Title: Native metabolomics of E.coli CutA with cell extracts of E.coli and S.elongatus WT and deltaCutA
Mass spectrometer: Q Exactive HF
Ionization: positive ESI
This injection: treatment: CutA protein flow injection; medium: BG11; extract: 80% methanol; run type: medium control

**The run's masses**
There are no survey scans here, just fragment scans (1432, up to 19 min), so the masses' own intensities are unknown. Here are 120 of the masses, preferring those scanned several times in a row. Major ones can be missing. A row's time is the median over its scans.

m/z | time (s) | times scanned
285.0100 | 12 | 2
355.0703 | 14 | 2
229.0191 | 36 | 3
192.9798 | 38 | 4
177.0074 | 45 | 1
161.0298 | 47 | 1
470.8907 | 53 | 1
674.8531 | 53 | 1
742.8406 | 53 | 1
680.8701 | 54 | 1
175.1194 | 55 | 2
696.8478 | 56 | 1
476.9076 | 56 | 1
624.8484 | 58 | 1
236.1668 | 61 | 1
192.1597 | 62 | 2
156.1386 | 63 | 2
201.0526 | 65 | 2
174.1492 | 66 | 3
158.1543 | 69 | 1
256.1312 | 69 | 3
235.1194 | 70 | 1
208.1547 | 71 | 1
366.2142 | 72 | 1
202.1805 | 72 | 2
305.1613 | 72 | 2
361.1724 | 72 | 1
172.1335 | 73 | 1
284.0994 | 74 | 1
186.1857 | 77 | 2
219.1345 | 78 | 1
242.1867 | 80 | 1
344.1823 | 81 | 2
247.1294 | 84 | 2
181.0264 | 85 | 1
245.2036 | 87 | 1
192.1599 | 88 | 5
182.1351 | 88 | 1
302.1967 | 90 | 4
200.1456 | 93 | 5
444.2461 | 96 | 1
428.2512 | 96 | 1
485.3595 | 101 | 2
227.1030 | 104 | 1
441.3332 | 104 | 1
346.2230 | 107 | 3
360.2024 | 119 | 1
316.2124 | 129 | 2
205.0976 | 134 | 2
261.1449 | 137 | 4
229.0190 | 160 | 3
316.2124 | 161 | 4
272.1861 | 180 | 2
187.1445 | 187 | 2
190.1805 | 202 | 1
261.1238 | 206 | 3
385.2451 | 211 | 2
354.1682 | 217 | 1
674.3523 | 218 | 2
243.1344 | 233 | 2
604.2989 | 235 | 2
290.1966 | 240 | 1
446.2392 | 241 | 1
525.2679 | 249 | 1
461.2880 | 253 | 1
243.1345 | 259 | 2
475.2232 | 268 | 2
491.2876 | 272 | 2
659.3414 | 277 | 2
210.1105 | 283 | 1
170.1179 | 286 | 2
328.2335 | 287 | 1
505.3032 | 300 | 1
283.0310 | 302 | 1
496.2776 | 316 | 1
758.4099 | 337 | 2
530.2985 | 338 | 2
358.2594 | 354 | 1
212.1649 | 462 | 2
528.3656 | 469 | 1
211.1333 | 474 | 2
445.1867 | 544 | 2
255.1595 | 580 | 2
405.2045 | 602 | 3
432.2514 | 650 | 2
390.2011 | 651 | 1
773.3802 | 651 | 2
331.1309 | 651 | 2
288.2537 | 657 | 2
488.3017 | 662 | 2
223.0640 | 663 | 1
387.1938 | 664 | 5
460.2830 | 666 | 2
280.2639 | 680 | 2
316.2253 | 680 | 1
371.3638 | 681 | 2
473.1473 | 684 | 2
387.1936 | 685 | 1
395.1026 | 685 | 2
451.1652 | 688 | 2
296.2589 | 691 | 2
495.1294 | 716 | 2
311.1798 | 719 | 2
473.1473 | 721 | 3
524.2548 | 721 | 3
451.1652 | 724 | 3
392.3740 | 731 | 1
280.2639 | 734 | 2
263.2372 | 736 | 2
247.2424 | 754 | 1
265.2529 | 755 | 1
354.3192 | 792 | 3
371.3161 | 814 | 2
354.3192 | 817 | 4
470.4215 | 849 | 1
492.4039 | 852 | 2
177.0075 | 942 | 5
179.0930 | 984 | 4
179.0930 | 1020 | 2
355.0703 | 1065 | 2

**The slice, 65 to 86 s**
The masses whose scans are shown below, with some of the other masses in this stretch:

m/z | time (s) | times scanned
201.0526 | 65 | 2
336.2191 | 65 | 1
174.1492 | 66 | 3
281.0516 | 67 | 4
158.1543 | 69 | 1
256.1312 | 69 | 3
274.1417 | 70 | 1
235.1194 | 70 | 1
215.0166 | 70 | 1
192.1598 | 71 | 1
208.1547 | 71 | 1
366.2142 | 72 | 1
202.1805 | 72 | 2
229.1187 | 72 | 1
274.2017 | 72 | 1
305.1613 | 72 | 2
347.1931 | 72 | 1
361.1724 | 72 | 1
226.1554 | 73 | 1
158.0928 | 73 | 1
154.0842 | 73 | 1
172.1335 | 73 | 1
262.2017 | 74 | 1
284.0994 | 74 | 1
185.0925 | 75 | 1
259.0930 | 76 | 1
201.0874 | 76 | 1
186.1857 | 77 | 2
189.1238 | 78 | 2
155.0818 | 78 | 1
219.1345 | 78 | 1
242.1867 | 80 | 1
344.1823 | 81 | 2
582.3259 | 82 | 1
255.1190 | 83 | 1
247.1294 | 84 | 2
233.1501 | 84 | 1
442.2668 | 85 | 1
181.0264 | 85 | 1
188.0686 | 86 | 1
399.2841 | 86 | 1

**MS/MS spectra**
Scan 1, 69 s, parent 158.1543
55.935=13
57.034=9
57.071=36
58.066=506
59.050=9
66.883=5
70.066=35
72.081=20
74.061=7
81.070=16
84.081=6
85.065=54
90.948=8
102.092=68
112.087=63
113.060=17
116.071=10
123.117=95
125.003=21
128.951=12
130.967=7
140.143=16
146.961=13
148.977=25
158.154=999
Likely 2,2,6,6-Tetramethyl-4-piperidinol, CC1(C)CC(O)CC(C)(C)N1 (C9H19NO, [M+H]+). (p = 0.75).
Chance of each structure for C9H19NO [M+H]+:
  0.75 2,2,6,6-Tetramethyl-4-piperidinol, CC1(C)CC(O)CC(C)(C)N1
  0.25 something else
Peaks:
  57.071 C4H9+ (loss of C5H11NO)
  58.066 C3H8N+ (loss of C6H12O)
  70.066 C4H8N+ (loss of C5H12O)
  85.065 C5H9O+ (loss of C4H11N)
  102.092 C5H12NO+ (loss of C4H8)
  123.117 C9H15+ (loss of H2O + NH3)
  158.154 C9H20NO+ precursor

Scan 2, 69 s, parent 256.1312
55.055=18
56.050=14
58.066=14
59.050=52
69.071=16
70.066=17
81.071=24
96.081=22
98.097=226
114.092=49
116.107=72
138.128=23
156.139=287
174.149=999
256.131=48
Low-mass fragments fit 174.149 C9H20NO2+, 156.139 C9H18NO+, 116.107 C6H14NO+, 98.097 C6H12N+. Candidate ion formulas, none certain: C9H23NO5P+ 0.16. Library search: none.

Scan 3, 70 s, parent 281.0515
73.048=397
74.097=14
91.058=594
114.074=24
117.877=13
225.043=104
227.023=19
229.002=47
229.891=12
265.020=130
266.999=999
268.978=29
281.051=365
Likely siloxane background ion. (p = 0.95)

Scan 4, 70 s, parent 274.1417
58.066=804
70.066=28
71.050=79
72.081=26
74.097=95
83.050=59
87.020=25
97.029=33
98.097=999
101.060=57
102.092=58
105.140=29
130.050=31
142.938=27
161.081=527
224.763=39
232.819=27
Low-mass fragments fit 161.081 C7H13O4+, 102.092 C5H12NO+, 101.060 C5H9O2+, 98.097 C6H12N+, 83.050 C5H7O+, 74.097 C4H12N+. No confident formula. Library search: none.

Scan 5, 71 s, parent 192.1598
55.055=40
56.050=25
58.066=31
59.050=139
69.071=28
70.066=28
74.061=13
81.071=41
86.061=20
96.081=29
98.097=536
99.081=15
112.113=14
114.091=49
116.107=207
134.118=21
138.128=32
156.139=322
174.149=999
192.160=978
Neutral formula C9H21NO3 ([M+H]+); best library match Triisopropanolamine, SMILES CC(O)CN(CC(C)O)CC(C)O.
Peaks:
  59.050 C3H7O+ (loss of C6H15NO2)
  81.071 C6H9+
  96.081 C6H10N+
  98.097 C6H12N+
  114.091 C6H12NO+
  116.107 C6H14NO+ (loss of C3H8O2)
  138.128 C9H16N+ (loss of 3 H2O)
  156.139 C9H18NO+ (loss of 2 H2O)
  174.149 C9H20NO2+ (loss of H2O)
  192.160 C9H22NO3+ precursor

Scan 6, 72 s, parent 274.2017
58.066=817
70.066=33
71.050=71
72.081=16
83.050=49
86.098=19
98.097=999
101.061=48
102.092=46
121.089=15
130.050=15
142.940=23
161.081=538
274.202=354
Tentative composition C14H28NO4+. (p = 0.73).
Peaks:
  58.066 C3H8N+
  71.050 C4H7O+
  83.050 C5H7O+ (loss of C9H21NO3)
  98.097 C6H12N+ (loss of C8H16O4)
  101.061 C5H9O2+ (loss of C9H19NO2)
  102.092 C5H12NO+ (loss of C9H16O3)
  161.081 C7H13O4+ (loss of C7H15N)
  274.202 C14H28NO4+ precursor

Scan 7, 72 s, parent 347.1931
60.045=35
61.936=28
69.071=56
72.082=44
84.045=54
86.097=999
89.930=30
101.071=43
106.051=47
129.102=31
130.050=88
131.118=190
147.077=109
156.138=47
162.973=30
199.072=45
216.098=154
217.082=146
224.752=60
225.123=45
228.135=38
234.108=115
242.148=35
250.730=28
Tentatively Ile-Gln-Ser, CCC(C)C(N)C(=O)NC(CCC(N)=O)C(=O)NC(CO)C(=O)O or a related isomer (C14H26N4O6, [M+H]+). (p = 0.51).
Chance of each structure for C14H26N4O6 [M+H]+:
  0.20 Ile-Gln-Ser, CCC(C)C(N)C(=O)NC(CCC(N)=O)C(=O)NC(CO)C(=O)O
  0.12 Leu-Gln-Ser, CC(C)CC(N)C(=O)NC(CCC(N)=O)C(=O)NC(CO)C(=O)O
  0.68 something else
Peaks:
  69.071 C5H9+
  72.082 C4H10N+
  84.045 C4H6NO+
  86.097 C5H12N+
  101.071 C4H9N2O+
  106.051 C3H8NO3+
  130.050 C5H8NO3+
  131.118 C6H15N2O+
  147.077 C5H11N2O3+
  156.138 C9H18NO+ (loss of C5H9N3O5)
  199.072 C8H11N2O4+ (loss of C6H16N2O2)
  216.098 C8H14N3O4+ (loss of C6H13NO2)
  217.082 C8H13N2O5+ (loss of C6H14N2O)
  225.123 C11H17N2O3+ (loss of C3H10N2O3)
  234.108 C8H16N3O5+ (loss of C6H11NO)

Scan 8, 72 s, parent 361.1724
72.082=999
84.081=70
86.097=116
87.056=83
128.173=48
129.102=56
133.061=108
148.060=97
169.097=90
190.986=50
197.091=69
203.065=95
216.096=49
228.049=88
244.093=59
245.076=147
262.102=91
Tentatively Val-Asn-Glu, CC(C)C(N)C(=O)NC(CC(N)=O)C(=O)NC(CCC(=O)O)C(=O)O or a related isomer (C14H24N4O7, [M+H]+). (p = 0.57).
Peaks:
  72.082 C4H10N+
  84.081 C5H10N+
  86.097 C5H12N+
  87.056 C3H7N2O+
  129.102 C6H13N2O+
  133.061 C4H9N2O3+
  244.093 C9H14N3O5+ (loss of C5H11NO2)

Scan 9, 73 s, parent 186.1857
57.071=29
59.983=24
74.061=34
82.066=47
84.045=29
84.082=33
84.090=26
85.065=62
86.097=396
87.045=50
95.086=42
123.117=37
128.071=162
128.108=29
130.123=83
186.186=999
Likely formula C11H23NO ([M+H]+, ion C11H24NO+). (p = 0.83).
Chance of each structure for C11H23NO [M+H]+:
  0.46 1-ethyl-2,2,6,6-tetramethylpiperidin-4-ol, CCN1C(C)(C)CC(O)CC1(C)C
  0.54 something else
Peaks:
  57.071 C4H9+ (loss of C7H15NO)
  74.061 C3H8NO+ (loss of C8H16)
  82.066 C5H8N+
  84.082 C5H10N+ (loss of C6H14O)
  85.065 C5H9O+ (loss of C6H15N)
  86.097 C5H12N+ (loss of C6H12O)
  95.086 C7H11+
  123.117 C9H15+
  128.108 C7H14NO+ (loss of C4H10)
  130.123 C7H16NO+ (loss of C4H8)
  186.186 C11H24NO+ precursor

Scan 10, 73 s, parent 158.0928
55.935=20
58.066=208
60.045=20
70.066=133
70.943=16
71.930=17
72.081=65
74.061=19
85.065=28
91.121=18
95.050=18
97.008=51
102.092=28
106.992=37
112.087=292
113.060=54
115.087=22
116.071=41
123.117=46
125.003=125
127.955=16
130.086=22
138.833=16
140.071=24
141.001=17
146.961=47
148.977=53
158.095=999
Losses from the precursor: CH2O2 to 112.087. Low-mass fragments fit 116.071 C5H10NO2+, 115.087 C5H11N2O+, 113.060 C6H9O2+, 112.087 C5H10N3+, 102.092 C5H12NO+, 85.065 C5H9O+, 74.061 C3H8NO+, 72.081 C4H10N+, 70.066 C4H8N+. No confident formula. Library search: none.

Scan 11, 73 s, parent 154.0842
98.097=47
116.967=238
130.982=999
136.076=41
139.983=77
The ion is C6H13NNaO2+. This ion alone may not settle the call. Some main peaks are unassigned, so the spectrum may be mixed.

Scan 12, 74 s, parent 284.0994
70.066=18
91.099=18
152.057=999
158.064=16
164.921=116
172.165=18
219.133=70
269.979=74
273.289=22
Likely formula C10H13N5O5 ([M+H]+, ion C10H14N5O5+). A better scan would help confirm this. (p = 0.79).
Chance of each structure for C10H13N5O5 [M+H]+:
  0.25 Guanosine, Nc1nc2c(ncn2C2OC(CO)C(O)C2O)c(=O)[nH]1
  0.03 Crotonoside, Nc1nc(O)nc2c1ncn2C1OC(CO)C(O)C1O
  0.72 something else
Peaks:
  152.057 C5H6N5O+ (loss of C5H8O4)

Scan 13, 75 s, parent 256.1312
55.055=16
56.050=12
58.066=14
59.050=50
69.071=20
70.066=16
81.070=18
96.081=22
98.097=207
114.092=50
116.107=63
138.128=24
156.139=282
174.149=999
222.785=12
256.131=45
Low-mass fragments fit 174.149 C9H20NO2+, 156.139 C9H18NO+, 116.107 C6H14NO+, 114.092 C6H12NO+, 98.097 C6H12N+. Candidate ion formulas, none certain: C9H23NO5P+ 0.18. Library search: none.

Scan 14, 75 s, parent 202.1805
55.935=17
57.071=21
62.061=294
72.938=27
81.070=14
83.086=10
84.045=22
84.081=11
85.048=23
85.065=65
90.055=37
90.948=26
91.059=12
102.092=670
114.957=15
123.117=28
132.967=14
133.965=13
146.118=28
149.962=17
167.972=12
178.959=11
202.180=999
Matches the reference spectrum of 4-Hydroxy-1-(2-hydroxyethyl)-2,2,6,6-tetramethylpiperidine. Formula C11H23NO2, ion [M+H]+, structure CC1(C)CC(O)CC(C)(C)N1CCO.
Peaks:
  62.061 C2H8NO+ (loss of C9H16O)
  81.070 C6H9+
  83.086 C6H11+ (loss of C5H13NO2)
  84.081 C5H10N+ tetrahydropyridinium (piperidine type)
  85.065 C5H9O+ (loss of C6H15NO)
  102.092 C5H12NO+ (loss of C6H12O)
  123.117 C9H15+
  146.118 C7H16NO2+ (loss of C4H8)
  202.180 C11H24NO2+ precursor

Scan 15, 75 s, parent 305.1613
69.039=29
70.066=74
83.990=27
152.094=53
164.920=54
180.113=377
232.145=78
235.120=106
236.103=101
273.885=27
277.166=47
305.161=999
The ion is C15H21N4O3+. (p = 0.98).
Peaks:
  70.066 C4H8N+
  152.094 C8H12N2O+•
  180.113 C9H14N3O+ (loss of C6H7NO2)
  232.145 C13H18N3O+ (loss of C2H3NO2)
  235.120 C11H15N4O2+ (loss of C4H6O)
  277.166 C14H21N4O2+ (loss of CO)
  305.161 C15H21N4O3+ precursor

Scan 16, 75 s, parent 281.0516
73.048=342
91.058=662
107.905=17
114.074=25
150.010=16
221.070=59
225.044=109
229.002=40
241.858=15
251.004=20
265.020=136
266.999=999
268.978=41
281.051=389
Likely siloxane background ion. (p = 0.95)

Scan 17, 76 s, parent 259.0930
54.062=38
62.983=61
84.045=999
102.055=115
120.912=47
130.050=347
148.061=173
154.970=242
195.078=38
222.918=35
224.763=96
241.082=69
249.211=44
Tentatively Glu-glu, NC(CCC(=O)O)C(=O)NC(CCC(=O)O)C(=O)O or a related isomer (C10H16N2O7, [M+H-H2O]+). (p = 0.52).
Peaks:
  84.045 C4H6NO+ (loss of C6H9NO5)
  102.055 C4H8NO2+ (loss of C6H7NO4)
  130.050 C5H8NO3+ (loss of C5H7NO3)
  148.061 C5H10NO4+ (loss of C5H5NO2)
  241.082 C10H13N2O5+ (loss of H2O)

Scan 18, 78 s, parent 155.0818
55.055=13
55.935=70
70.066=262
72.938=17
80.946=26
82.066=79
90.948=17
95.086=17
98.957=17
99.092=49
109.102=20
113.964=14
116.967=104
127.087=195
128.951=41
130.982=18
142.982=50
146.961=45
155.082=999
[M+H]+ of C7H10N2O2; probably Cyclo-prolylglycine, O=C1NCC(=O)N2CCCC12 or a near isomer. A better scan would help confirm this. (p = 0.75).
Peaks:
  55.055 C4H7+ (loss of C3H4N2O2)
  70.066 C4H8N+ (loss of C3H3NO2)
  82.066 C5H8N+ (loss of C2H3NO2)
  99.092 C5H11N2+ (loss of C2O2)
  127.087 C6H11N2O+ (loss of CO)
  155.082 C7H11N2O2+ precursor

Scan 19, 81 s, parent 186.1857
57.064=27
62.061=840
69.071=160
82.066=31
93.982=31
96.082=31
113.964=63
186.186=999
Likely formula C11H23NO ([M+H]+, ion C11H24NO+). (p = 0.80).
Chance of each structure for C11H23NO [M+H]+:
  0.19 2-(cyclononylamino)ethanol, OCCNC1CCCCCCCC1
  0.05 CC(C)=CCCC(C)CNCCO (in silico)
  0.76 something else
Peaks:
  62.061 C2H8NO+ (loss of C9H16)
  69.071 C5H9+ (loss of C6H15NO)
  186.186 C11H24NO+ precursor

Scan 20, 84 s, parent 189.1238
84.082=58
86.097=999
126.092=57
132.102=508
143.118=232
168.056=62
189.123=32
Likely formula C8H16N2O3 ([M+H]+, ion C8H17N2O3+). (p = 0.97). Likely class: Carboxylic acids and derivatives.
Chance of each structure for C8H16N2O3 [M+H]+:
  0.15 Gly-Ile, CCC(C)C(NC(=O)CN)C(=O)O
  0.12 Gly-Leu, CC(C)CC(NC(=O)CN)C(=O)O
  0.73 something else
Peaks:
  84.082 C5H10N+ (loss of C3H7NO3)
  86.097 C5H12N+ (loss of C3H5NO3)
  126.092 C7H12NO+ (loss of CH5NO2)
  132.102 C6H14NO2+ (loss of C2H3NO)
  143.118 C7H15N2O+ (loss of CH2O2)
  189.123 C8H17N2O3+ precursor

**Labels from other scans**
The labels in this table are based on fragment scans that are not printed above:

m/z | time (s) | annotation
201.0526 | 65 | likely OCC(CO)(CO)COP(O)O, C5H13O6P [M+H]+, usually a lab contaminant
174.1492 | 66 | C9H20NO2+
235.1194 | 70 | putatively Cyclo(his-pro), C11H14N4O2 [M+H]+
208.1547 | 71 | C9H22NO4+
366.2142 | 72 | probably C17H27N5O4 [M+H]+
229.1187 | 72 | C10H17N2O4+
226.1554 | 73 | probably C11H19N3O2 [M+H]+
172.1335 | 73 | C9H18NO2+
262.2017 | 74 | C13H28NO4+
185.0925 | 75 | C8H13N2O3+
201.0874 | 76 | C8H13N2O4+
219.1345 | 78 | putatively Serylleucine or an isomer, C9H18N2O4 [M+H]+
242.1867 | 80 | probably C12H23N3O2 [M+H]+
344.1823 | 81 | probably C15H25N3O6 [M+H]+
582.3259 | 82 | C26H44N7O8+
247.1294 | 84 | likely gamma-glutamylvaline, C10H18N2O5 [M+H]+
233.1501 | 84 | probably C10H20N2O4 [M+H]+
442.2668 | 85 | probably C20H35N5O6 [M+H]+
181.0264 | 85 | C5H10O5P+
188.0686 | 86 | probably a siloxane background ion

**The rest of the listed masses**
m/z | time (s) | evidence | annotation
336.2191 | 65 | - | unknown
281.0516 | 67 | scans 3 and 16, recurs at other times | probably a siloxane background ion (perhaps background, or a peak's tail)
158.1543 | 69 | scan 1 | likely 2,2,6,6-Tetramethyl-4-piperidinol, C9H19NO [M+H]+, usually a lab contaminant
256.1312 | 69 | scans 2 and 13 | unknown
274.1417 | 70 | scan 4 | unknown
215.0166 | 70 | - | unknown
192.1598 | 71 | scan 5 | putatively Triisopropanolamine, C9H21NO3 [M+H]+, usually a lab contaminant
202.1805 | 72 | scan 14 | putatively 4-Hydroxy-1-(2-hydroxyethyl)-2,2,6,6-tetramethylpiperidine, C11H23NO2 [M+H]+, usually a lab contaminant
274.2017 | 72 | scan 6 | tentatively C14H28NO4+
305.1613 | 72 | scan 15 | C15H21N4O3+
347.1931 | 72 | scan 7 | tentatively Ile-Gln-Ser or an isomer, C14H26N4O6 [M+H]+
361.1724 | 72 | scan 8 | tentatively Val-Asn-Glu or an isomer, C14H24N4O7 [M+H]+
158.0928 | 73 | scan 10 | unknown
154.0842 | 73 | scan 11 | probably C6H13NNaO2+ (the spectrum may be mixed)
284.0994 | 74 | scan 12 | probably C10H13N5O5 [M+H]+
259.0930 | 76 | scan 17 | tentatively Glu-glu or an isomer, C10H16N2O7 [M+H-H2O]+
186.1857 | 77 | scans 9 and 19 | probably C11H23NO [M+H]+
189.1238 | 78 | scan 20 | probably C8H16N2O3 [M+H]+
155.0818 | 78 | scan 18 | likely Cyclo-prolylglycine or an isomer, C7H10N2O2 [M+H]+
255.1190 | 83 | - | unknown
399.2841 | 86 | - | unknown